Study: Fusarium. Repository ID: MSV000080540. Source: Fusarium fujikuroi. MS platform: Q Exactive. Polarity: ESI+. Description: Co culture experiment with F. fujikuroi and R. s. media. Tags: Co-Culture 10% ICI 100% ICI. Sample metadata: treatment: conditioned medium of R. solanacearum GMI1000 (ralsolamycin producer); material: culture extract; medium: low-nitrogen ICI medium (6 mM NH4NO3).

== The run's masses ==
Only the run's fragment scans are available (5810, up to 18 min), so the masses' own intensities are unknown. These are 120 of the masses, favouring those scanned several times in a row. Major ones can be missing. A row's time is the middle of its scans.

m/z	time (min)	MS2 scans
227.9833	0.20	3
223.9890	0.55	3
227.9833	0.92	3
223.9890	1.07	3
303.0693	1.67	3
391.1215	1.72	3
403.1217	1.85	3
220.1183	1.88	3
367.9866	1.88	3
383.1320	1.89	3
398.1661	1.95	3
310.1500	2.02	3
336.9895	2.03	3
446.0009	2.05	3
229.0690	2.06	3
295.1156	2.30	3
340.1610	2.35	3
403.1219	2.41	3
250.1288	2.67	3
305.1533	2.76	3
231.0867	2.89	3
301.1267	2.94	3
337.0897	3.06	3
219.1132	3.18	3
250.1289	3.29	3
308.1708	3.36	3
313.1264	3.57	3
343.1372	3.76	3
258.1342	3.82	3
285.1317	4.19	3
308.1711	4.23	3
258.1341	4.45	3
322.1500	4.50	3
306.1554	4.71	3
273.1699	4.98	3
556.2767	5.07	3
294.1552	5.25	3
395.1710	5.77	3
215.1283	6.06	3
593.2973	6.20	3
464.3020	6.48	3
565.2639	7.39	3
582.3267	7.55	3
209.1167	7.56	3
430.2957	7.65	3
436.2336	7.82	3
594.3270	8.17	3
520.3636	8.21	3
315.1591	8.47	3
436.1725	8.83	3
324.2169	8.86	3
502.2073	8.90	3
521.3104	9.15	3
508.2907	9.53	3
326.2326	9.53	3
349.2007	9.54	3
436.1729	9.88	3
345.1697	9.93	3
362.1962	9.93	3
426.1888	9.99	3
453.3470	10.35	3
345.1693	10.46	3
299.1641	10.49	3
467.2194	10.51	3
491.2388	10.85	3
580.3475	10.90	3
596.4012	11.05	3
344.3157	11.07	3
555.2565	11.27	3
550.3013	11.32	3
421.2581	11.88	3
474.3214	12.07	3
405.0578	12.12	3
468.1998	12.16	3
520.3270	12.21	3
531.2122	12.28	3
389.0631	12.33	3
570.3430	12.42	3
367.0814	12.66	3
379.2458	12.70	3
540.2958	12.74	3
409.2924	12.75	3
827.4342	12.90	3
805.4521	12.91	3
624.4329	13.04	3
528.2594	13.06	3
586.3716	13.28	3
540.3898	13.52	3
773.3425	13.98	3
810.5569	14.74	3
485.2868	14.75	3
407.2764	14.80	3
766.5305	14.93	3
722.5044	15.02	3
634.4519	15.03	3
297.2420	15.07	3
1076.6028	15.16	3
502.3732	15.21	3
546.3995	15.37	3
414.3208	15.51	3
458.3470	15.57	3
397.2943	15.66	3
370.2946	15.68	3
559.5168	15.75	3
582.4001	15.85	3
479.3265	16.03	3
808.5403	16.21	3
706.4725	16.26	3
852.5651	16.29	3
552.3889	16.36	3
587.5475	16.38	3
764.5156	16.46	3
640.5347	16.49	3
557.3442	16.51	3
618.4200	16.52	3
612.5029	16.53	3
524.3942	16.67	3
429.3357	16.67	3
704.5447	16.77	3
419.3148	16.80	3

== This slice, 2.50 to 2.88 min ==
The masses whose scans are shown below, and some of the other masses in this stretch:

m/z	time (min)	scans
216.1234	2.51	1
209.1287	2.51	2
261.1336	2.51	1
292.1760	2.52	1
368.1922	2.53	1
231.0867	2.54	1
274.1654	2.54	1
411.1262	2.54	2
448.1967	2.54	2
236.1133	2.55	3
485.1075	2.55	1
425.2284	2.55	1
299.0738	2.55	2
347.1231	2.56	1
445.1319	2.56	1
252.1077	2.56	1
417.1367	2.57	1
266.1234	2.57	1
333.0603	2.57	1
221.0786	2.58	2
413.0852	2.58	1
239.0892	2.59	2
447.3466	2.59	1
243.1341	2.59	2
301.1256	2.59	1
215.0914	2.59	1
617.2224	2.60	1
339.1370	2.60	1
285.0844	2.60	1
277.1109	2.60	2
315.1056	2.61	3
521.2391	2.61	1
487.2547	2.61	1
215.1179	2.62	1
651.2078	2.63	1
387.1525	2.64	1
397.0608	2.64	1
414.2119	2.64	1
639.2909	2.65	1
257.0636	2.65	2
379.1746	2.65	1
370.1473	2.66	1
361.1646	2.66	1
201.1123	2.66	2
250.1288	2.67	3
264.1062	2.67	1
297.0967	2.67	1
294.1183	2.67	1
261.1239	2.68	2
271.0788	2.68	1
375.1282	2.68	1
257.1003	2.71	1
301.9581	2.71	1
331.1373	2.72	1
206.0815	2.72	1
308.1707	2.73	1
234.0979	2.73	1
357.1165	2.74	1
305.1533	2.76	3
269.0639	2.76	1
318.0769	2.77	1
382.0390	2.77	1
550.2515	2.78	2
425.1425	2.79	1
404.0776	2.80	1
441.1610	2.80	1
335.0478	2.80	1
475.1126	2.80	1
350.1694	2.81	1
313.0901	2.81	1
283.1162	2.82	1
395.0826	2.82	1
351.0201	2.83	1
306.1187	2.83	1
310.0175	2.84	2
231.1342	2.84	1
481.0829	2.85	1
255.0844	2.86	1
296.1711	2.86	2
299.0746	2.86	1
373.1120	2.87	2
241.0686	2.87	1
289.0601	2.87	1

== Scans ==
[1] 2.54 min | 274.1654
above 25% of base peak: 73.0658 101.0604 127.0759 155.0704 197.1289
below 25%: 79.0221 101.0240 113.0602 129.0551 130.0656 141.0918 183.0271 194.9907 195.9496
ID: Small ions: 141.0918 C8H13O2+, 129.0551 C6H9O3+, 127.0759 C7H11O2+, 113.0602 C6H9O2+, 101.0604 C5H9O2+, 101.0240 C4H5O3+, 73.0658 C4H9O+. Candidate ion formulas, none certain: C13H24NO5+ 0.46. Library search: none.

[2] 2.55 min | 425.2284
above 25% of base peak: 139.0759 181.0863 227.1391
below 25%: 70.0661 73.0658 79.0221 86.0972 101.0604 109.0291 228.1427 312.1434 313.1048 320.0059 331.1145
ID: Small ions: 109.0291 C6H5O2+, 101.0604 C5H9O2+, 86.0972 C5H12N+, 73.0658 C4H9O+, 70.0661 C4H8N+. Commonly read as 70.0661 (proline immonium), though other structures fit. Candidate ion formulas, none certain: C21H33N2O7+ 0.27. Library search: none.

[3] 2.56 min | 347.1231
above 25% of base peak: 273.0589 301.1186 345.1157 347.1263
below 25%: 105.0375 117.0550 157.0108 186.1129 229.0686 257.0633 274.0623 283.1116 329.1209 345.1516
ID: Mass differences fit CH2O2 to 301.1186. Small ions: 117.0550 C5H9O3+. Formula: undetermined. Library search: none.

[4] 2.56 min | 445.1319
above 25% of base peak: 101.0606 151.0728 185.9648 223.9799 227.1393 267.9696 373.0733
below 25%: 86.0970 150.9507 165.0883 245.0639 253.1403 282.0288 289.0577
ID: Small ions: 101.0606 C5H9O2+, 86.0970 C5H12N+. Commonly read as 86.0970 (leucine or isoleucine immonium), though other structures fit. Formula: undetermined. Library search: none.

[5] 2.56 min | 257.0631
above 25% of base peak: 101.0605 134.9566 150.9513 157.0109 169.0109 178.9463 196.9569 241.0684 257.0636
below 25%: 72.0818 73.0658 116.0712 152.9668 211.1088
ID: Ion formula probably C9H14NaO7+. This ion alone may not settle the call.

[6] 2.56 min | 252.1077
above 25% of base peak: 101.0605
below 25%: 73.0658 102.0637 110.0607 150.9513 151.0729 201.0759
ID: Likely formula C9H14O7 ([M+NH4]+, ion C9H18NO7+). Confidence 0.79.
Assigned peaks: 73.0658 C4H9O+; 101.0605 C5H9O2+

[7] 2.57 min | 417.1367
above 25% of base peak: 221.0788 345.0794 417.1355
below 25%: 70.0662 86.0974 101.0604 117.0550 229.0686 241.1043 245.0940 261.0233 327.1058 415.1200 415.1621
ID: Mass differences fit C6H8O6 to 241.1043. Small ions: 117.0550 C5H9O3+, 101.0604 C5H9O2+, 86.0974 C5H12N+, 70.0662 C4H8N+. Commonly read as 86.0974 (leucine or isoleucine immonium), though other structures fit. Formula: undetermined. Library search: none.

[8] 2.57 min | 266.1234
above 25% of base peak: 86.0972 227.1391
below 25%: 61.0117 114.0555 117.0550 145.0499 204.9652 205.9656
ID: Ion formula probably C10H20NO7+. This ion alone may not settle the call. Some main peaks are unassigned, so the spectrum may be mixed.

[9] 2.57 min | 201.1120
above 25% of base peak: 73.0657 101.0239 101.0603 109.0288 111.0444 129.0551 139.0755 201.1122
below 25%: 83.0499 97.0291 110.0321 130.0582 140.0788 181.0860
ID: Ion formula C10H17O4+; adduct and structure open. Confidence 0.97.
Ranked candidates for C10H16O4 [M+H]+: 1,6-dioxacyclododecane-7,12-dione, O=C1CCCCC(=O)OCCCCO1, p=0.10; not listed, p=0.90
Assigned peaks: 73.0657 C4H9O+; 83.0499 C5H7O+; 97.0291 C5H5O2+; 101.0239 C4H5O3+; 101.0603 C5H9O2+; 109.0288 C6H5O2+; 111.0444 C6H7O2+; 129.0551 C6H9O3+; 139.0755 C8H11O2+; 201.1122 C10H17O4+ (precursor)

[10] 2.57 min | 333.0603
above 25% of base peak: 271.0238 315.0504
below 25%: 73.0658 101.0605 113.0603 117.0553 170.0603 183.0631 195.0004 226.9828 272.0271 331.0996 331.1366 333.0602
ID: Mass differences fit H2O to 315.0504. Small ions: 113.0603 C6H9O2+, 101.0605 C5H9O2+, 73.0658 C4H9O+. Candidate ion formulas, none certain: C16H12F2N2O2P+ 0.73. The first would be C16H11F2N2O2P as [M+H]+. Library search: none.

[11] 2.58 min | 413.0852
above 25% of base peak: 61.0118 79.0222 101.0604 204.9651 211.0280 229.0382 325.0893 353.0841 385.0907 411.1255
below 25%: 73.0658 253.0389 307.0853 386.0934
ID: Mass differences fit CO to 385.0907. Small ions: 101.0604 C5H9O2+, 73.0658 C4H9O+. Formula: undetermined. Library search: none.

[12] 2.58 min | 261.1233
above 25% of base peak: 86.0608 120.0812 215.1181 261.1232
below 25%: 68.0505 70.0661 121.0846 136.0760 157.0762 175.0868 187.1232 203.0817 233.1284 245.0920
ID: Ion formula C14H17N2O3+; adduct and structure open. Confidence 1.00. Class: Carboxylic acids and derivatives.
Assigned peaks: 68.0505 C4H6N+; 70.0661 C4H8N+; 86.0608 C4H8NO+; 120.0812 C8H10N+; 136.0760 C8H10NO+; 157.0762 C10H9N2+; 175.0868 C10H11N2O+; 187.1232 C12H15N2+; 203.0817 C11H11N2O2+; 215.1181 C13H15N2O+; 233.1284 C13H17N2O2+; 245.0920 C13H13N2O3+; 261.1232 C14H17N2O3+ (precursor)

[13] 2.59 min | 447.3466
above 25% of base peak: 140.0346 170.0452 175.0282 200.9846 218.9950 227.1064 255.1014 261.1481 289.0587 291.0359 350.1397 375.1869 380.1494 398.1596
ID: Small ions: 140.0346 C6H6NO3+. Formula: undetermined. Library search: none.

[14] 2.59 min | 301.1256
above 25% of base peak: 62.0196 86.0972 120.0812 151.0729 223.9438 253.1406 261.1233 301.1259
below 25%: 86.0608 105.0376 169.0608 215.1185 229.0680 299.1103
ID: Small ions: 169.0608 C7H9N2O3+, 120.0812 C8H10N+, 86.0972 C5H12N+, 86.0608 C4H8NO+. Commonly read as 120.0812 (phenylalanine immonium), 86.0972 (leucine or isoleucine immonium), though other structures fit. Formula: undetermined. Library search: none.

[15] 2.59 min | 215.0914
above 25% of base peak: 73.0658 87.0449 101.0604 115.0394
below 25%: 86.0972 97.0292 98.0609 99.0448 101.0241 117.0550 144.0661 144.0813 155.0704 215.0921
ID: Ion formula C10H15O5+; adduct and structure open. This ion alone may not settle the call. Confidence 0.91.
Assigned peaks: 73.0658 C4H9O+; 87.0449 C4H7O2+; 97.0292 C5H5O2+; 99.0448 C5H7O2+; 101.0241 C4H5O3+; 101.0604 C5H9O2+; 115.0394 C5H7O3+; 117.0550 C5H9O3+; 155.0704 C8H11O3+; 215.0921 C10H15O5+ (precursor)

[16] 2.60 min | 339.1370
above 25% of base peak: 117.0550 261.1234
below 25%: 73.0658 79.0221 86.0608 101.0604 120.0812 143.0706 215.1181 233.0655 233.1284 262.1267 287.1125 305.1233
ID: Small ions: 120.0812 C8H10N+, 117.0550 C5H9O3+, 101.0604 C5H9O2+, 86.0608 C4H8NO+, 73.0658 C4H9O+. Commonly read as 120.0812 (phenylalanine immonium), though other structures fit. Candidate ion formulas, none certain: C16H23N2O4S+ 0.35. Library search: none.

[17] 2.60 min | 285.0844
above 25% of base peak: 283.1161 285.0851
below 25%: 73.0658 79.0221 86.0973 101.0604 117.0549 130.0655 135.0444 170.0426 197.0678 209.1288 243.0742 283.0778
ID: Likely formula C13H14N2O4 ([M+Na]+, ion C13H14N2NaO4+). Confidence 0.78.
Assigned peaks: 73.0658 C4H9O+; 101.0604 C5H9O2+; 117.0549 C5H9O3+; 130.0655 C9H8N+; 135.0444 C8H7O2+; 170.0426 C5H9NNaO4+; 197.0678 C9H11NO4+•; 243.0742 C11H12N2NaO3+; 285.0851 C13H14N2NaO4+ (precursor)

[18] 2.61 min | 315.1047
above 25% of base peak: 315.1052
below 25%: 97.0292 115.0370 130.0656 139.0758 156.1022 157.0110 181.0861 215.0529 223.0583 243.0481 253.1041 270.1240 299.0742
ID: Small ions: 97.0292 C5H5O2+. Formula: undetermined. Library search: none.

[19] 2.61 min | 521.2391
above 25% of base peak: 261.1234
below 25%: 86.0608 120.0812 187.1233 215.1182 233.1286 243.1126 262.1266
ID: Ion formula C28H33N4O6+; adduct and structure open. Confidence 1.00. Class: Carboxylic acids and derivatives.
Assigned peaks: 86.0608 C4H8NO+; 120.0812 C8H10N+; 215.1182 C13H15N2O+; 233.1286 C13H17N2O2+; 261.1234 C14H17N2O3+

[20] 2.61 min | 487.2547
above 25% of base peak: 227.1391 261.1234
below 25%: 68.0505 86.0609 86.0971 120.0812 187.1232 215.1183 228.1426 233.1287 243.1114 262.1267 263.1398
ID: Ion formula C25H35N4O6+; adduct and structure open. Confidence 0.94. Class: Carboxylic acids and derivatives.
Assigned peaks: 86.0609 C4H8NO+; 120.0812 C8H10N+; 187.1232 C12H15N2+; 215.1183 C13H15N2O+; 227.1391 C11H19N2O3+; 233.1287 C13H17N2O2+; 261.1234 C14H17N2O3+; 263.1398 C14H19N2O3+

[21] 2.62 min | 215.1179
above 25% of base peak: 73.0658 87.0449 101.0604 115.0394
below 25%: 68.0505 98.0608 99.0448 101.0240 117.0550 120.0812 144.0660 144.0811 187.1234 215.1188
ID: Ion formula probably C13H15N2O+. This ion alone may not settle the call. Some main peaks are unassigned, so the spectrum may be mixed.

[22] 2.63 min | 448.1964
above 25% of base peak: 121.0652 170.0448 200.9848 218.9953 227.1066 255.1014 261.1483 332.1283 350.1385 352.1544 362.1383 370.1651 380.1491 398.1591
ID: Likely formula C23H29NO8 ([M+H]+, ion C23H30NO8+). Confidence 0.96.
Assigned peaks: 170.0448 C7H8NO4+; 227.1066 C15H15O2+; 255.1014 C16H15O3+; 261.1483 C16H21O3+; 332.1283 C21H18NO3+; 350.1385 C21H20NO4+; 352.1544 C21H22NO4+; 362.1383 C22H20NO4+; 370.1651 C21H24NO5+; 380.1491 C22H22NO5+; 398.1591 C22H24NO6+

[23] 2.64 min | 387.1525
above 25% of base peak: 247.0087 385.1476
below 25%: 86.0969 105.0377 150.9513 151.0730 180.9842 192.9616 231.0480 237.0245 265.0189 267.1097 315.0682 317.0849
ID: Small ions: 86.0969 C5H12N+. Commonly read as 86.0969 (leucine or isoleucine immonium), though other structures fit. Formula: undetermined. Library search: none.

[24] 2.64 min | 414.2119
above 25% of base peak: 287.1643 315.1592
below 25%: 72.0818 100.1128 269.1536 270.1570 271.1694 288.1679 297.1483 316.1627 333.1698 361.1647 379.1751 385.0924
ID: Likely formula C20H28O8 ([M+NH4]+, ion C20H32NO8+). Confidence 0.93.
Assigned peaks: 269.1536 C18H21O2+; 271.1694 C18H23O2+; 287.1643 C18H23O3+; 297.1483 C19H21O3+; 315.1592 C19H23O4+; 333.1698 C19H25O5+; 361.1647 C20H25O6+; 379.1751 C20H27O7+

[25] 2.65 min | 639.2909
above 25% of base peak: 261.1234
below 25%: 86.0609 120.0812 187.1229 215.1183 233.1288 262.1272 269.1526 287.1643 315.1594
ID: Small ions: 120.0812 C8H10N+, 86.0609 C4H8NO+. Formula: undetermined. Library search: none.

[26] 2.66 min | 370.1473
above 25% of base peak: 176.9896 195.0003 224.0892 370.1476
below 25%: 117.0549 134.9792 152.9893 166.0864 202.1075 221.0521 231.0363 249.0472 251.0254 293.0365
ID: Mass differences fit C6H10O4 to 224.0892. Small ions: 117.0549 C5H9O3+. Formula: undetermined. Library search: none.

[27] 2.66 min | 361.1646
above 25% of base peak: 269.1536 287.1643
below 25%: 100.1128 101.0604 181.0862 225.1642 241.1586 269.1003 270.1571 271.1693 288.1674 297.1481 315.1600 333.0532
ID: Appears at about the same time as scan 24, and the two masses fit one molecule, C20H28O8, as [M+NH4]+ there and [M+H-2H2O]+ here. The ion is then C20H25O6+.
Assigned peaks: 101.0604 C5H9O2+; 181.0862 C10H13O3+; 225.1642 C17H21+; 241.1586 C17H21O+; 269.1536 C18H21O2+; 271.1693 C18H23O2+; 287.1643 C18H23O3+; 297.1481 C19H21O3+; 315.1600 C19H23O4+

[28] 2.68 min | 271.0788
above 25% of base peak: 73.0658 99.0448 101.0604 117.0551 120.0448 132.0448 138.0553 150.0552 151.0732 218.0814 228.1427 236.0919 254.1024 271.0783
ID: Small ions: 117.0551 C5H9O3+, 101.0604 C5H9O2+, 99.0448 C5H7O2+, 73.0658 C4H9O+. Formula: undetermined. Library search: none.

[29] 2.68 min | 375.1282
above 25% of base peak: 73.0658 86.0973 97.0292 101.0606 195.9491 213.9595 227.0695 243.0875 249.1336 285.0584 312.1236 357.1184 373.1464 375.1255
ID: Mass differences fit H2O to 357.1184, C5H8O4 to 243.0875. Small ions: 101.0606 C5H9O2+, 97.0292 C5H5O2+, 86.0973 C5H12N+, 73.0658 C4H9O+. Commonly read as 86.0973 (leucine or isoleucine immonium), though other structures fit. Formula: undetermined. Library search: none.

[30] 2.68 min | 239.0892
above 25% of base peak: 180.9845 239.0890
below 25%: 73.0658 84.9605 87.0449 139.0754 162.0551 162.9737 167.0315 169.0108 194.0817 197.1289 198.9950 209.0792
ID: Ion formula probably C10H16NaO5+. This ion alone may not settle the call.

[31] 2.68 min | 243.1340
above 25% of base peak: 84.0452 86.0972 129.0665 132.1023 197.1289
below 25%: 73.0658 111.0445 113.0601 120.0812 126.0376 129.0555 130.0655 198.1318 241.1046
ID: Ion formula C11H19N2O4+; adduct and structure open. Confidence 1.00.
Assigned peaks: 73.0658 C4H9O+; 84.0452 C4H6NO+; 86.0972 C5H12N+; 111.0445 C6H7O2+; 113.0601 C6H9O2+; 120.0812 C8H10N+; 129.0555 C6H9O3+; 129.0665 C5H9N2O2+; 130.0655 C9H8N+; 132.1023 C6H14NO2+; 197.1289 C10H17N2O2+

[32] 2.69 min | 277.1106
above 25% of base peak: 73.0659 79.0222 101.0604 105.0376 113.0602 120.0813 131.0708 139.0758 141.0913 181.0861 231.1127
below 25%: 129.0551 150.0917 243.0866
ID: Small ions: 131.0708 C6H11O3+, 129.0551 C6H9O3+, 120.0813 C8H10N+, 113.0602 C6H9O2+, 101.0604 C5H9O2+, 73.0659 C4H9O+. Commonly read as 120.0813 (phenylalanine immonium), though other structures fit. Formula: undetermined. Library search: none.

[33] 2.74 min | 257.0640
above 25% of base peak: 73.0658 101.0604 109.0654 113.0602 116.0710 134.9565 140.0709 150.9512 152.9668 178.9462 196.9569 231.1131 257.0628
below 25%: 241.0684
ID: Small ions: 113.0602 C6H9O2+, 101.0604 C5H9O2+, 73.0658 C4H9O+. Formula: undetermined. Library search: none.

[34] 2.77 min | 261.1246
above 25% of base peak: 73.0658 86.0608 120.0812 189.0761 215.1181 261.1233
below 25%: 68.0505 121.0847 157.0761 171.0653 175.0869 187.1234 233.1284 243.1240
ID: Likely formula C14H16N2O3 ([M+H]+, ion C14H17N2O3+). Confidence 0.74.
Assigned peaks: 68.0505 C4H6N+; 73.0658 C4H9O+; 86.0608 C4H8NO+; 120.0812 C8H10N+; 157.0761 C10H9N2+; 175.0869 C10H11N2O+; 187.1234 C12H15N2+; 215.1181 C13H15N2O+; 233.1284 C13H17N2O2+; 261.1233 C14H17N2O3+ (precursor)

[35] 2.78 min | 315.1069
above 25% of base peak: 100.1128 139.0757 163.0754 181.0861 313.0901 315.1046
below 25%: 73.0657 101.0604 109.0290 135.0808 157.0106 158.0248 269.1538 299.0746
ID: Mass differences fit C6H8O6 to 139.0757. Small ions: 109.0290 C6H5O2+, 101.0604 C5H9O2+, 100.1128 C6H14N+, 73.0657 C4H9O+. Formula: undetermined. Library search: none.

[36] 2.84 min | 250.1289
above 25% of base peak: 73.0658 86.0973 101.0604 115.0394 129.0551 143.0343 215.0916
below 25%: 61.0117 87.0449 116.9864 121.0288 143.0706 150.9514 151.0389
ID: Ion formula probably C10H20NO6+. Confidence 0.79.
Assigned peaks: 73.0658 C4H9O+; 87.0449 C4H7O2+; 101.0604 C5H9O2+; 115.0394 C5H7O3+; 121.0288 C7H5O2+; 129.0551 C6H9O3+; 143.0706 C7H11O3+; 151.0389 C8H7O3+; 215.0916 C10H15O5+

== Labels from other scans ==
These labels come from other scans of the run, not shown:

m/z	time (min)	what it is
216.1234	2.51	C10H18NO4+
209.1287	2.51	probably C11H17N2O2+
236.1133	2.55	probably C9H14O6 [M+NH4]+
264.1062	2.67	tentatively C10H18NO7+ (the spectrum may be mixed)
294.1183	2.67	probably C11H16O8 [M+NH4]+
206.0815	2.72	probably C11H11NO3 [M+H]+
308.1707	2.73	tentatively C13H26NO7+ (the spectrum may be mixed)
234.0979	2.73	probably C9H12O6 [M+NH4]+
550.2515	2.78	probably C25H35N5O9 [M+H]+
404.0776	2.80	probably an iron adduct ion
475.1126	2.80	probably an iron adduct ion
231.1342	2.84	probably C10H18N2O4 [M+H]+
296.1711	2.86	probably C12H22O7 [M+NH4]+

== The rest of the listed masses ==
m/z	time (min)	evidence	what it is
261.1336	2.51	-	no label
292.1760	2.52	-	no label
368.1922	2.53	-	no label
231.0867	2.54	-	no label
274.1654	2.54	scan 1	no label
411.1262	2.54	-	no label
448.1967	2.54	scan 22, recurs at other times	probably C23H29NO8 [M+H]+ (perhaps background, or a peak's tail)
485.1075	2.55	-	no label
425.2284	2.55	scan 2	no label
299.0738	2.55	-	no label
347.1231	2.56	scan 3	no label
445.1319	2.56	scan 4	no label
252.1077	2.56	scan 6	probably C9H14O7 [M+NH4]+
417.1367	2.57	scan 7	no label
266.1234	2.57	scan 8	tentatively C10H20NO7+ (the spectrum may be mixed)
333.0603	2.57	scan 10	no label
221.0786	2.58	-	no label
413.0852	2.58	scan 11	no label
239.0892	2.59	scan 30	tentatively C10H16NaO5+
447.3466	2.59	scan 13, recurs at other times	no label (perhaps background, or a peak's tail)
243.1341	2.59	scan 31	C11H19N2O4+
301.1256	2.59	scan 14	no label
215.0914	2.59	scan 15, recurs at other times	probably C10H15O5+ (perhaps background, or a peak's tail)
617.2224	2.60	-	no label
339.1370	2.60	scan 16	no label
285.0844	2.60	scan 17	probably C13H14N2O4 [M+Na]+
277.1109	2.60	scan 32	no label
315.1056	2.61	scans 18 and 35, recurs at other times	no label (perhaps background, or a peak's tail)
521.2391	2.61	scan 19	C28H33N4O6+
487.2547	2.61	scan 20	C25H35N4O6+
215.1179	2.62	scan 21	tentatively C13H15N2O+ (the spectrum may be mixed)
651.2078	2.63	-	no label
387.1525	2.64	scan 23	no label
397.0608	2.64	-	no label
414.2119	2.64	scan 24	probably C20H28O8 [M+NH4]+
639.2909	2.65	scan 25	no label
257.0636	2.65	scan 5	tentatively C9H14NaO7+
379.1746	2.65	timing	probably [M+H-H2O]+ of the molecule that gives 414.2119 (C20H28O8)
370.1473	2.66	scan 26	no label
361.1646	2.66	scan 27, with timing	probably [M+H-2H2O]+ of the molecule that gives 414.2119 (C20H28O8)
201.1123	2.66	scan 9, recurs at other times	C10H17O4+ (perhaps background, or a peak's tail)
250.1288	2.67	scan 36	tentatively C10H20NO6+
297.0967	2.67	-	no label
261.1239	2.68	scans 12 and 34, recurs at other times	probably C14H16N2O3 [M+H]+ (perhaps background, or a peak's tail)
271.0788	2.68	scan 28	no label
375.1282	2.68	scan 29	no label
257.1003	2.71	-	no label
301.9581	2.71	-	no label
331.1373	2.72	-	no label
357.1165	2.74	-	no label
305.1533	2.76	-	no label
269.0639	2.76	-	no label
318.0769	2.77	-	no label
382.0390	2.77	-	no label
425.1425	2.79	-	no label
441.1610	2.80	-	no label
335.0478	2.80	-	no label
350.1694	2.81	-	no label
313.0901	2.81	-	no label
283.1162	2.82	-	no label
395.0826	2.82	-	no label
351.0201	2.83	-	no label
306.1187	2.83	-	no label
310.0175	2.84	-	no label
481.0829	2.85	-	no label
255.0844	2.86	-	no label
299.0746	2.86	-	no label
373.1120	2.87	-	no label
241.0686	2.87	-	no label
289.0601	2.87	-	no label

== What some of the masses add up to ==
- At 2.64 min, 3 masses probably come from one molecule, C20H28O8: 414.2119 [M+NH4]+, 379.1746 [M+H-H2O]+ and 361.1646 [M+H-2H2O]+.